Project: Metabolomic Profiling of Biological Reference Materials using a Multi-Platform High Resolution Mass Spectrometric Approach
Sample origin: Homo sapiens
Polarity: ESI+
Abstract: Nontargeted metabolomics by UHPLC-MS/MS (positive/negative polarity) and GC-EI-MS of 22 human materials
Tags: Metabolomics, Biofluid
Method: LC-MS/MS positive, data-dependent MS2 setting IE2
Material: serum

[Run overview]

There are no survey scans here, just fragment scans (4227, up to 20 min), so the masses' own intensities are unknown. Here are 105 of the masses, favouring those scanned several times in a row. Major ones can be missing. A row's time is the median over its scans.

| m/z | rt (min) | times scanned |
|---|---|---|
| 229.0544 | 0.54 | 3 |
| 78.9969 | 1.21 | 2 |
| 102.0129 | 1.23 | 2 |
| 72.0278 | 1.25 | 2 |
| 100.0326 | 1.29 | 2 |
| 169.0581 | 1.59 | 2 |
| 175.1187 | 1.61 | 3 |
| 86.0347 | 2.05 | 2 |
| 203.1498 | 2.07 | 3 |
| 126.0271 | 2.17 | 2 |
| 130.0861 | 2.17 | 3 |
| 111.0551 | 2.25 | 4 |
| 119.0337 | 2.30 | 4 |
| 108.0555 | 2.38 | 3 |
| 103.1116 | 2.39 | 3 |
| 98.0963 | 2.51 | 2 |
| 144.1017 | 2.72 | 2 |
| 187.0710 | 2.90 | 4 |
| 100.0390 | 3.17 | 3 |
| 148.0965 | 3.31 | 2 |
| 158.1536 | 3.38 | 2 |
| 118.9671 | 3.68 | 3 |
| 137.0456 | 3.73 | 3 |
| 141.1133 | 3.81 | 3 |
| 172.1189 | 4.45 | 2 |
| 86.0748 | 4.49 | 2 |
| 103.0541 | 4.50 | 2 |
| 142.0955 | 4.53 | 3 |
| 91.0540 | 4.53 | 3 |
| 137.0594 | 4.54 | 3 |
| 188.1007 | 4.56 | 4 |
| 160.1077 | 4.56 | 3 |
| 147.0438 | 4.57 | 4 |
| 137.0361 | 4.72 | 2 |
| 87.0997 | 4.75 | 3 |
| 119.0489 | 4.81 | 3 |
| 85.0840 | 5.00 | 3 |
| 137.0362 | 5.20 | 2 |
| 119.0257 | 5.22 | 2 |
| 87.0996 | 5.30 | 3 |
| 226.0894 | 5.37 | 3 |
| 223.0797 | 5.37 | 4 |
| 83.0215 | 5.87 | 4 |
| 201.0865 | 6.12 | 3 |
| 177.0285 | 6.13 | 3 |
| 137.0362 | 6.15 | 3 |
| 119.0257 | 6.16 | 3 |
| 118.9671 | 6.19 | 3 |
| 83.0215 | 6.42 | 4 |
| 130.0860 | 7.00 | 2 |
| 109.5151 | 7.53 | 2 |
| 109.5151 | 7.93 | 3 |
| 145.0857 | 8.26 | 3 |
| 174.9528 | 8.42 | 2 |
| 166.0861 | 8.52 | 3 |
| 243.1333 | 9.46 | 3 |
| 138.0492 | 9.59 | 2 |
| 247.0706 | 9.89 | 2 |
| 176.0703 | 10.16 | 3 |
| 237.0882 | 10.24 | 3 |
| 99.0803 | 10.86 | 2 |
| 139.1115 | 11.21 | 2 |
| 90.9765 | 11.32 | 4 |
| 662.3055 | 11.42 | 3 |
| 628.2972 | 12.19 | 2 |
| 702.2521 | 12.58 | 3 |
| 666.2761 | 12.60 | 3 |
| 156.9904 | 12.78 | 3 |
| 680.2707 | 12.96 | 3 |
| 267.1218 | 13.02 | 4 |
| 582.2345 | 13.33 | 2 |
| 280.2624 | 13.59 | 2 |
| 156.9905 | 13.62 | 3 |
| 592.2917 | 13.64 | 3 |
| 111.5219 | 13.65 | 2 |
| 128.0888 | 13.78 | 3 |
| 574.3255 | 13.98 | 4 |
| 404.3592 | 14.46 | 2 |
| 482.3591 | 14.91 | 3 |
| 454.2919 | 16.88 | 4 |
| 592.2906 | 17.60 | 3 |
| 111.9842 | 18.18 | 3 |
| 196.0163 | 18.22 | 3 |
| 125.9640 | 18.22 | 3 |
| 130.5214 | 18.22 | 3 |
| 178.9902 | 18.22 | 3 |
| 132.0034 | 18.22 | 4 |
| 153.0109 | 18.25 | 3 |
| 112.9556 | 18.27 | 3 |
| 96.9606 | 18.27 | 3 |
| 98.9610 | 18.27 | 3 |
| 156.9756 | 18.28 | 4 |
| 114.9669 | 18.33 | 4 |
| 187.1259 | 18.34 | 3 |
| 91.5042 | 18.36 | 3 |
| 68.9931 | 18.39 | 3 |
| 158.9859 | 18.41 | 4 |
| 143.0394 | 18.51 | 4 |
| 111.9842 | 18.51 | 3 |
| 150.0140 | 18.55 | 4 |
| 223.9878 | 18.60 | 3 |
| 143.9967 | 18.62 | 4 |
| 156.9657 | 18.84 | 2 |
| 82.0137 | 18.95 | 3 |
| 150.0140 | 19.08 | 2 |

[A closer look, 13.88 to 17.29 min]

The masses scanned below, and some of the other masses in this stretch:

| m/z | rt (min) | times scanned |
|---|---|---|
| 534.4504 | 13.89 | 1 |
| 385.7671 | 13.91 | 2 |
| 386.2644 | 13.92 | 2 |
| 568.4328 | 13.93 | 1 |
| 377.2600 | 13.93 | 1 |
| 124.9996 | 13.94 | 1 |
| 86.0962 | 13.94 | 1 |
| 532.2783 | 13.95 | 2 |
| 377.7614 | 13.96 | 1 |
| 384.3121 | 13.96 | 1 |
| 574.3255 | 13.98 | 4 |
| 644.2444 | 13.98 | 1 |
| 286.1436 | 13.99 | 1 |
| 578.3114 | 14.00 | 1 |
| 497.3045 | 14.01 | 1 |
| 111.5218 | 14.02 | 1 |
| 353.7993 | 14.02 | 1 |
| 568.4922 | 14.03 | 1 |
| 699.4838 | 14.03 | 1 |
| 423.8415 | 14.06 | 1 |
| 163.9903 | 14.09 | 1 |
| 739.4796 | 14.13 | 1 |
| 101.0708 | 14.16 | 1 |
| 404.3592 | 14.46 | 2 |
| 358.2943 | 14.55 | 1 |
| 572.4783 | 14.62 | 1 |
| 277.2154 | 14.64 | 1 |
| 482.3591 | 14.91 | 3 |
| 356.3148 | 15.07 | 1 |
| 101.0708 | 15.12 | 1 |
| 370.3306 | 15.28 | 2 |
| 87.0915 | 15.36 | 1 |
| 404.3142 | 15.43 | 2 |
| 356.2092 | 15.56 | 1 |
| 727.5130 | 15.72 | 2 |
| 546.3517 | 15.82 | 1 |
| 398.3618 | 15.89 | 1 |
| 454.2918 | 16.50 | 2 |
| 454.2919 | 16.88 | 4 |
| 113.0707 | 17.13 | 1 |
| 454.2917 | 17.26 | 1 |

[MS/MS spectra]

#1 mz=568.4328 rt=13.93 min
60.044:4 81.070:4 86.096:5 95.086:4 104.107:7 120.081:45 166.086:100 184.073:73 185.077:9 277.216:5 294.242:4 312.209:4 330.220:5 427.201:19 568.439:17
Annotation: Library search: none. No confident formula. Small ions: 120.081 C8H10N+, 104.107 C5H14NO+. Possible markers: 120.081 (phenylalanine immonium).

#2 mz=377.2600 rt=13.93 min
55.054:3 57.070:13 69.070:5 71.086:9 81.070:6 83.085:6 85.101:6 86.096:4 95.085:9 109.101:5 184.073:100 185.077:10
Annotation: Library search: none. No confident formula. Small ions: 109.101 C8H13+, 95.085 C7H11+, 85.101 C6H13+, 83.085 C6H11+, 81.070 C6H9+, 71.086 C5H11+, 57.070 C4H9+.

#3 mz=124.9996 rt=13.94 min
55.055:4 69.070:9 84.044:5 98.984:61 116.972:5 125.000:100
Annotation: Ion formula C2H6O4P+; adduct and structure open. May be an in-source fragment.
Fragment ions: 98.984 H4O4P+; 125.000 C2H6O4P+ (precursor)

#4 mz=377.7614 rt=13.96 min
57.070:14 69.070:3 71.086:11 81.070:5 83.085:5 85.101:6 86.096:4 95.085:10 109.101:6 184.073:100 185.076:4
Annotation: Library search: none. No confident formula. Small ions: 109.101 C8H13+, 95.085 C7H11+, 85.101 C6H13+, 81.070 C6H9+, 71.086 C5H11+, 57.070 C4H9+.

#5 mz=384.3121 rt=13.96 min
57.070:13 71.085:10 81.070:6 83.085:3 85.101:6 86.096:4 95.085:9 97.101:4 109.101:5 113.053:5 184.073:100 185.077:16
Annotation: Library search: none. No confident formula. Small ions: 109.101 C8H13+, 95.085 C7H11+, 85.101 C6H13+, 81.070 C6H9+, 71.085 C5H11+, 57.070 C4H9+.

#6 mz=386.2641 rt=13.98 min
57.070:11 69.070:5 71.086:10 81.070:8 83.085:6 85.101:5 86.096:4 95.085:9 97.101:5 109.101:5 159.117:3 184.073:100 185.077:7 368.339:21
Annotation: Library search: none. No confident formula. Small ions: 97.101 C7H13+, 95.085 C7H11+, 83.085 C6H11+, 81.070 C6H9+, 71.086 C5H11+, 69.070 C5H9+, 57.070 C4H9+.

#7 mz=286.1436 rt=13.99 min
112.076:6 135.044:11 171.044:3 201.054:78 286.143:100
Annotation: Ion formula C17H20NO3+; adduct and structure open.
Fragment ions: 112.076 C6H10NO+; 135.044 C8H7O2+; 201.054 C12H9O3+; 286.143 C17H20NO3+ (precursor)

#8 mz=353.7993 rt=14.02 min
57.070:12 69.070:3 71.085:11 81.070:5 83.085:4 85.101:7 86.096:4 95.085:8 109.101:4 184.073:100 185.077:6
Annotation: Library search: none. No confident formula. Small ions: 95.085 C7H11+, 85.101 C6H13+, 71.085 C5H11+, 57.070 C4H9+.

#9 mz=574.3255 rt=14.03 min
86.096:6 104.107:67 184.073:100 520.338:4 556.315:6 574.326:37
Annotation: Ion formula C26H54ClNO8P+; adduct and structure open.
Fragment ions: 86.096 C5H12N+; 104.107 C5H14NO+; 556.315 C26H52ClNO7P+; 574.326 C26H54ClNO8P+ (precursor)
Possible structures for C26H54ClNO8P [M]+ (probability): CCCCCCCCC(O)C(Cl)CCCCCCCC(=O)OC(CO)CO[P+]([O-])(O)OCC[N+](C)(C)C (14%); something else (86%)

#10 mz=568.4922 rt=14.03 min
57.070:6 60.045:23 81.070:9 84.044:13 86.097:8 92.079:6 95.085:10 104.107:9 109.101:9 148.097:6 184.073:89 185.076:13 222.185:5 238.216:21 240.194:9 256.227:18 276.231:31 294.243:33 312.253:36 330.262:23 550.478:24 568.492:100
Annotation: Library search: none. No confident formula. Small ions: 148.097 C6H14NO3+, 109.101 C8H13+, 104.107 C5H14NO+, 95.085 C7H11+, 86.097 C5H12N+, 84.044 C4H6NO+, 81.070 C6H9+, 60.045 C2H6NO+, 57.070 C4H9+.

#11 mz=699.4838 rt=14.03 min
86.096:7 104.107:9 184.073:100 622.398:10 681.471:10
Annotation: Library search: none. Formula candidates: C34H73N2O8P2+ 0.25. Small ions: 104.107 C5H14NO+, 86.096 C5H12N+.

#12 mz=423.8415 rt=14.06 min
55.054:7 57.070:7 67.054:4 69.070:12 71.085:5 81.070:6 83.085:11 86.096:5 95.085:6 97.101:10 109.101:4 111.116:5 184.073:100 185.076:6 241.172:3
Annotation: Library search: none. No confident formula. Small ions: 97.101 C7H13+, 95.085 C7H11+, 86.096 C5H12N+, 83.085 C6H11+, 81.070 C6H9+, 71.085 C5H11+, 69.070 C5H9+, 57.070 C4H9+, 55.054 C4H7+.

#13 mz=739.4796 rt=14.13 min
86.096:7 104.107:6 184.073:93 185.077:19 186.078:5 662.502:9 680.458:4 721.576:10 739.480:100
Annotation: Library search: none. No confident formula. Small ions: 104.107 C5H14NO+, 86.096 C5H12N+.

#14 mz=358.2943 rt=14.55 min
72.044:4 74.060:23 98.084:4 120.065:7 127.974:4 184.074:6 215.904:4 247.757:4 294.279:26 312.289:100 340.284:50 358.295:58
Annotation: Ion formula C20H40NO4+; adduct and structure open. Likely class: Carboxylic acids and derivatives.
Fragment ions: 74.060 C3H8NO+; 120.065 C4H10NO3+; 294.279 C19H36NO+; 312.289 C19H38NO2+; 340.284 C20H38NO3+; 358.295 C20H40NO4+ (precursor)

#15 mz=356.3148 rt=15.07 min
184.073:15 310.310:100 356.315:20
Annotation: Ion formula C21H42NO3+; adduct and structure open.
Fragment ions: 310.310 C20H40NO+; 356.315 C21H42NO3+ (precursor)

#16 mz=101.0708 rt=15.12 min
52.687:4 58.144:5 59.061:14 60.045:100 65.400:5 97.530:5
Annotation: Ion formula C4H9N2O+; adduct and structure open.
Fragment ions: 59.061 C2H7N2+; 60.045 C2H6NO+

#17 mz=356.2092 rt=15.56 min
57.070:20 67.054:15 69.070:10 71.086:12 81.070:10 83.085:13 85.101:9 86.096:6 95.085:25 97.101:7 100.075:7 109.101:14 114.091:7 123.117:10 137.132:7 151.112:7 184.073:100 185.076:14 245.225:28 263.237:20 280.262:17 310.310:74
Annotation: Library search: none. No confident formula. Small ions: 151.112 C10H15O+, 137.132 C10H17+, 123.117 C9H15+, 114.091 C6H12NO+, 109.101 C8H13+, 97.101 C7H13+, 95.085 C7H11+, 86.096 C5H12N+, 85.101 C6H13+, 83.085 C6H11+, 81.070 C6H9+, 71.086 C5H11+, 69.070 C5H9+, 67.054 C5H7+, 57.070 C4H9+.

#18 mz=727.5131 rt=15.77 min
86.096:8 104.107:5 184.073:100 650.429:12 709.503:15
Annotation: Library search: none. No confident formula. Mass differences fit H2O to 709.503. Small ions: 104.107 C5H14NO+, 86.096 C5H12N+.

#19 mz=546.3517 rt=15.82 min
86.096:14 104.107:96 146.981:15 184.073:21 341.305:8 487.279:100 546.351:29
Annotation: C26H54NNaO7P+; most likely C26H54NO7P as [M+Na]+. No structure assigned.
Fragment ions: 86.096 C5H12N+; 104.107 C5H14NO+; 146.981 C2H5NaO4P+; 341.305 C21H41O3+; 487.279 C23H45NaO7P+; 546.351 C26H54NNaO7P+ (precursor)

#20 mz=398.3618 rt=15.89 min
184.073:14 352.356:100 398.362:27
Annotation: C24H48NO3+; most likely C24H47NO3 as [M+H]+. No structure assigned.
Fragment ions: 352.356 C23H46NO+; 398.362 C24H48NO3+ (precursor)
Possible structures for C24H47NO3 [M+H]+ (probability): 3-methyl-2-(octadecanoylamino)pentanoic acid, CCCCCCCCCCCCCCCCCC(=O)NC(C(=O)O)C(C)CC (17%); 4-methyl-2-(octadecanoylamino)pentanoic acid, CCCCCCCCCCCCCCCCCC(=O)NC(CC(C)C)C(=O)O (4%); something else (79%)

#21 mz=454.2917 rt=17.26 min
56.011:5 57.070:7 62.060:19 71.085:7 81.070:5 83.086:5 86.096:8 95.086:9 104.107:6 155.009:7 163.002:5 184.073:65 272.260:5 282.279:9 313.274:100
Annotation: Ion formula C21H45NO7P+; adduct and structure open.
Fragment ions: 57.070 C4H9+; 62.060 C2H8NO+; 71.085 C5H11+; 81.070 C6H9+; 83.086 C6H11+; 86.096 C5H12N+; 95.086 C7H11+; 104.107 C5H14NO+; 184.073 C5H15NO4P+; 282.279 C18H36NO+; 313.274 C19H37O3+

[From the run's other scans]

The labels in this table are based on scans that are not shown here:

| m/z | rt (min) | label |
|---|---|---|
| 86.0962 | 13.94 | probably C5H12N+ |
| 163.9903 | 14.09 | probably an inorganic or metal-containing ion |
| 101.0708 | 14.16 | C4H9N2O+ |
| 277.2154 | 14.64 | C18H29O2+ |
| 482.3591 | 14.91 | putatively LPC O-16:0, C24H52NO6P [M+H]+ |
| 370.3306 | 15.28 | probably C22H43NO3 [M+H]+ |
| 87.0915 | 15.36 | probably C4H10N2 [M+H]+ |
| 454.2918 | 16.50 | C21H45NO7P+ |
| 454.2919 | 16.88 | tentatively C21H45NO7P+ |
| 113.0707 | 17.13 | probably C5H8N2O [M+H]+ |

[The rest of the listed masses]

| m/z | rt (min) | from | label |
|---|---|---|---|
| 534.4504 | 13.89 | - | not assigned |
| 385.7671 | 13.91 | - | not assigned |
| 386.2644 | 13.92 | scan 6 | not assigned |
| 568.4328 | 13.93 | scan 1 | not assigned |
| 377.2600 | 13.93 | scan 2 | not assigned |
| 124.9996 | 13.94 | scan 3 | probably C2H6O4P+ |
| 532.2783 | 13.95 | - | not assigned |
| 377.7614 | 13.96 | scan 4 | not assigned |
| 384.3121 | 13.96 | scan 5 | not assigned |
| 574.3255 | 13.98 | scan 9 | C26H54ClNO8P+ |
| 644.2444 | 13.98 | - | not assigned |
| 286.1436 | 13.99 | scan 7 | C17H20NO3+ |
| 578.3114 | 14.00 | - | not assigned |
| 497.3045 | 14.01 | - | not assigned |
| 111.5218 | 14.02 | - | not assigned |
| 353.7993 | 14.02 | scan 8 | not assigned |
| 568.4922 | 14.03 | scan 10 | not assigned |
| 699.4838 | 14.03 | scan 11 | not assigned |
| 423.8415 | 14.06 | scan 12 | not assigned |
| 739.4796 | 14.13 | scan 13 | not assigned |
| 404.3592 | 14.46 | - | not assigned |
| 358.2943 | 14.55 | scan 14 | C20H40NO4+ |
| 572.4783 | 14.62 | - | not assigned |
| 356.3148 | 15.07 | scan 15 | C21H42NO3+ |
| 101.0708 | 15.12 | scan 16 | C4H9N2O+ |
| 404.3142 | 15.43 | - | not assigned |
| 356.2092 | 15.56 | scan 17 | not assigned |
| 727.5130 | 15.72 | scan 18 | not assigned |
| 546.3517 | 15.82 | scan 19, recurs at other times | probably C26H54NO7P [M+Na]+ (perhaps background, or a peak's tail) |
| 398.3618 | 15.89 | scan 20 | probably C24H47NO3 [M+H]+ |
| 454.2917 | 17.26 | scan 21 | C21H45NO7P+ |